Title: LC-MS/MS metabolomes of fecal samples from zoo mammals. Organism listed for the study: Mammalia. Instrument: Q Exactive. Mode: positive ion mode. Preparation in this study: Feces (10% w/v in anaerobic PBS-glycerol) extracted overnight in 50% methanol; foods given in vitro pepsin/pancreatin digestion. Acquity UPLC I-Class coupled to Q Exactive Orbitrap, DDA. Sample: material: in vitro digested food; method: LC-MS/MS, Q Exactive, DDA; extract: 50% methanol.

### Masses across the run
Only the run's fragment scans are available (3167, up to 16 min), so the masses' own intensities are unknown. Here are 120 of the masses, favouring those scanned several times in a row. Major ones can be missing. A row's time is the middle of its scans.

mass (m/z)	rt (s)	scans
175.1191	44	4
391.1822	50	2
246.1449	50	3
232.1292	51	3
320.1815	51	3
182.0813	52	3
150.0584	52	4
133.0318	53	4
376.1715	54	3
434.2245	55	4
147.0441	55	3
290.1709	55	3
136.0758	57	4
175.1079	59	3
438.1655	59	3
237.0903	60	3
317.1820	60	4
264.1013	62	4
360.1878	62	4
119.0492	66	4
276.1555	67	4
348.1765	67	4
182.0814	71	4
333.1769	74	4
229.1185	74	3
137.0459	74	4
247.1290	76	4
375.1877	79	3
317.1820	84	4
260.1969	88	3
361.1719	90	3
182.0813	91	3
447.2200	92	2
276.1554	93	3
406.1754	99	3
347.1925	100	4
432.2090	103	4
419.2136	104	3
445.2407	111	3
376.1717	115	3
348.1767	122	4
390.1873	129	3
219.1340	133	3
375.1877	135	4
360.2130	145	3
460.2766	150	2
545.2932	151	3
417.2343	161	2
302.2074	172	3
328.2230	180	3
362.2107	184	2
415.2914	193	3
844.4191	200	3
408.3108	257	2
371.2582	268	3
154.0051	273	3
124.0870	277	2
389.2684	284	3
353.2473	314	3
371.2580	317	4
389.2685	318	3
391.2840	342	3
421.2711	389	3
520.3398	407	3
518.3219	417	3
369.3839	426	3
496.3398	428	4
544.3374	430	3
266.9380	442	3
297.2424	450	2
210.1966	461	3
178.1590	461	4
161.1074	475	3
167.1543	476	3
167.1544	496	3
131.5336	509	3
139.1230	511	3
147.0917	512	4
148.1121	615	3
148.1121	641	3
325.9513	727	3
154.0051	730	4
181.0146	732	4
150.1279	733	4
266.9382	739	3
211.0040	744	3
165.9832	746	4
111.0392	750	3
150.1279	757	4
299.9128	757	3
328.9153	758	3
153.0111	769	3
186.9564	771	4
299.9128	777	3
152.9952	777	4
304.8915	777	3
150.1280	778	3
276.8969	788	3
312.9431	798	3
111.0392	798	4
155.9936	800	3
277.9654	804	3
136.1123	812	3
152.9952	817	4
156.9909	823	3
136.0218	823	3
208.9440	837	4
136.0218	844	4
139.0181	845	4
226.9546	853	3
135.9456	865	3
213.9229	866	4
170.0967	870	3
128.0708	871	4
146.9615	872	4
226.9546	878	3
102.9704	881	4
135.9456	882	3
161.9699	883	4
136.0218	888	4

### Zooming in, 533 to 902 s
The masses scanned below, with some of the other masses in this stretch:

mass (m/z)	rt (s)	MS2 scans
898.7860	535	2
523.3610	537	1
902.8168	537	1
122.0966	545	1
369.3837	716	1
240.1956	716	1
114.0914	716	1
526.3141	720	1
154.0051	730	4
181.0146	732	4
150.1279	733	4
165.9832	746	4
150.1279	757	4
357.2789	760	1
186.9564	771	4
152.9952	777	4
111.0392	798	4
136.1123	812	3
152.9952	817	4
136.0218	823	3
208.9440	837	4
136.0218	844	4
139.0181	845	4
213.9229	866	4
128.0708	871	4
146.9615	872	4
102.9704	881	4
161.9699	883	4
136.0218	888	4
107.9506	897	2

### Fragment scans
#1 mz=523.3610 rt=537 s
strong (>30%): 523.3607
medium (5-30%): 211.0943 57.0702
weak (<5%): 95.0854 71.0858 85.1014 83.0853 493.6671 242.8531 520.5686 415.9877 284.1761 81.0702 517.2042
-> Best ion formula, uncertain: C28H52NaO7+.
Fragment ions: 57.0702 C4H9+ | 71.0858 C5H11+ | 81.0702 C6H9+ | 83.0853 C6H11+ | 85.1014 C6H13+ | 95.0854 C7H11+ | 211.0943 C9H16NaO4+ | 284.1761 C19H24O2+• | 523.3607 C28H52NaO7+ precursor

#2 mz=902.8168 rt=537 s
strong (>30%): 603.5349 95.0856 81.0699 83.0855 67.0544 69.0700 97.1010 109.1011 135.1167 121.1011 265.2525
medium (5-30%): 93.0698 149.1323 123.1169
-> triacylglycerol; TG 54:3; C57H104O6; [M+NH4]+. Only the total of carbons and double bonds is known.
Fragment ions: 67.0544 C5H7+ | 69.0700 C5H9+ | 81.0699 C6H9+ | 83.0855 C6H11+ | 93.0698 C7H9+ | 95.0856 C7H11+ | 97.1010 C7H13+ | 109.1011 C8H13+ | 121.1011 C9H13+ | 123.1169 C9H15+ | 135.1167 C10H15+ | 149.1323 C11H17+ | 265.2525 C18H33O+ | 603.5349 C39H71O4+

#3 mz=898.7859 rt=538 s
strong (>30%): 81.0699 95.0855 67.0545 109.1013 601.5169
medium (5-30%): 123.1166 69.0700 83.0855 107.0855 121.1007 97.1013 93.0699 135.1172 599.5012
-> Lipid: TG 54:5 (C57H100O6, [M+NH4]+).
Fragment ions: 67.0545 C5H7+ | 69.0700 C5H9+ | 81.0699 C6H9+ | 83.0855 C6H11+ | 93.0699 C7H9+ | 95.0855 C7H11+ | 97.1013 C7H13+ | 107.0855 C8H11+ | 109.1013 C8H13+ | 121.1007 C9H13+ | 123.1166 C9H15+ | 135.1172 C10H15+

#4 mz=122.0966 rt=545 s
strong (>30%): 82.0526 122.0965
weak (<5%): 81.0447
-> Best ion formula, uncertain: C8H12N+. Much of the strong signal is not assigned to this ion.

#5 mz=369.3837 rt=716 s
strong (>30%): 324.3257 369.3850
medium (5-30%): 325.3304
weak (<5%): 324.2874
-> Ion C23H49N2O+, likely [M+H]+ of C23H48N2O; structure open.
Fragment ions: 324.3257 C21H42NO+ (C2H7N lost) | 369.3850 C23H49N2O+ precursor
Candidates for C23H48N2O [M+H]+, with the chance of each: Stearamidopropyl dimethylamine, CCCCCCCCCCCCCCCCCC(=O)NCCCN(C)C (0.46) | N-[3-(dimethylamino)propyl]-16-methylheptadecanamide, CC(C)CCCCCCCCCCCCCCC(=O)NCCCN(C)C (0.17) | N-[1-(dimethylamino)propan-2-yl]octadecanamide, CCCCCCCCCCCCCCCCCC(=O)NC(C)CN(C)C (0.08) | N-[3-(ethylamino)propyl]octadecanamide, CCCCCCCCCCCCCCCCCC(=O)NCCCNCC (0.03) | not listed (0.26)

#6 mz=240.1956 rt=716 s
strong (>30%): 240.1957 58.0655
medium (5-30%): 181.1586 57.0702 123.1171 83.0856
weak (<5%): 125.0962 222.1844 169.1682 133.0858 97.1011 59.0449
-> Composition C14H26NO2+; not identified further.
Fragment ions: 57.0702 C4H9+ (C10H17NO2 lost) | 58.0655 C3H8N+ (C11H18O2 lost) | 83.0856 C6H11+ (C8H15NO2 lost) | 97.1011 C7H13+ (C7H13NO2 lost) | 123.1171 C9H15+ (C5H11NO2 lost) | 125.0962 C8H13O+ (C6H13NO lost) | 181.1586 C12H21O+ (C2H5NO lost) | 222.1844 C14H24NO+ (H2O lost) | 240.1957 C14H26NO2+ precursor

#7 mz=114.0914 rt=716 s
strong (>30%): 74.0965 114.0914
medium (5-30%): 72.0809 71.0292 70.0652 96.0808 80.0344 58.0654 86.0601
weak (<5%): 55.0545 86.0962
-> Composition C6H12NO+; not identified further.
Fragment ions: 58.0654 C3H8N+ (C3H4O lost) | 70.0652 C4H8N+ (C2H4O lost) | 72.0809 C4H10N+ (C2H2O lost) | 86.0601 C4H8NO+ (C2H4 lost) | 96.0808 C6H10N+ (H2O lost) | 114.0914 C6H12NO+ precursor

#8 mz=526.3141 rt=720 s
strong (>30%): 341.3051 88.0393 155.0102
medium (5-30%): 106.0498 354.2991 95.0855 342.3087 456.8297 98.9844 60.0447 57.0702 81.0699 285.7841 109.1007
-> A weak lead: LPS 18:0, C24H48NO9P, [M+H]+.
Fragment ions: 57.0702 C4H9+ | 60.0447 C2H6NO+ | 81.0699 C6H9+ | 88.0393 C3H6NO2+ | 95.0855 C7H11+ | 98.9844 H4O4P+ | 106.0498 C3H8NO3+ | 109.1007 C8H13+ | 155.0102 C3H8O5P+ | 341.3051 C21H41O3+ (C3H8NO6P lost)

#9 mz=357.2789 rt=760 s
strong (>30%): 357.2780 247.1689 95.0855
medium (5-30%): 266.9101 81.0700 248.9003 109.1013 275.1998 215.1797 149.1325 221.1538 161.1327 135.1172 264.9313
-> Composition C24H37O2+; not identified further.
Fragment ions: 81.0700 C6H9+ | 95.0855 C7H11+ | 109.1013 C8H13+ | 135.1172 C10H15+ | 149.1325 C11H17+ | 161.1327 C12H17+ (C12H20O2 lost) | 215.1797 C16H23+ (C8H14O2 lost) | 221.1538 C14H21O2+ (C10H16 lost) | 247.1689 C16H23O2+ (C8H14 lost) | 275.1998 C18H27O2+ (C6H10 lost) | 357.2780 C24H37O2+ precursor

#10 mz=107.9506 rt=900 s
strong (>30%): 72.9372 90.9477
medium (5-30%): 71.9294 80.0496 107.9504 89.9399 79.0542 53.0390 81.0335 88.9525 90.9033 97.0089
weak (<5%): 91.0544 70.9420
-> Likely inorganic or metal-containing ion.

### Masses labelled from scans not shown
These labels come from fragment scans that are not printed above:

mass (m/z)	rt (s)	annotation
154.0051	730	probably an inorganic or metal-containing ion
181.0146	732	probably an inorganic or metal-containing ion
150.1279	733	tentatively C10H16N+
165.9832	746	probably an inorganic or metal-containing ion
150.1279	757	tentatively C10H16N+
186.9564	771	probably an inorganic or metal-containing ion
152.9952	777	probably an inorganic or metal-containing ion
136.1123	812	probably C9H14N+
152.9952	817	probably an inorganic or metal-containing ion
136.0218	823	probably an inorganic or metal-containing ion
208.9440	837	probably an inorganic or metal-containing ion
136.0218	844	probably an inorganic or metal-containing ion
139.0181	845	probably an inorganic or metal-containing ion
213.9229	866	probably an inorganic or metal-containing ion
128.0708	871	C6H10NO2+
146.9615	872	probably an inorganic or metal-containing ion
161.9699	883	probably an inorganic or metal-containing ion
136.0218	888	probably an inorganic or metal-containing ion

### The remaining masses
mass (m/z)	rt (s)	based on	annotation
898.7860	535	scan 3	TG 54:5, C57H100O6 [M+NH4]+
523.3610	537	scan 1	tentatively C28H52NaO7+
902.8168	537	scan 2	TG 54:3, C57H104O6 [M+NH4]+
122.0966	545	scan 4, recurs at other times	tentatively C8H12N+ (the spectrum may be mixed) (perhaps background, or a peak's tail)
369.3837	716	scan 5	probably C23H48N2O [M+H]+
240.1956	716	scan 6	C14H26NO2+
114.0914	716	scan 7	C6H12NO+
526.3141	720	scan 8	tentatively LPS 18:0, C24H48NO9P [M+H]+
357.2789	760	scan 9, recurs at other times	C24H37O2+ (perhaps background, or a peak's tail)
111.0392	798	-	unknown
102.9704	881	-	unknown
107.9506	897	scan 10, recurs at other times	probably an inorganic or metal-containing ion (perhaps background, or a peak's tail)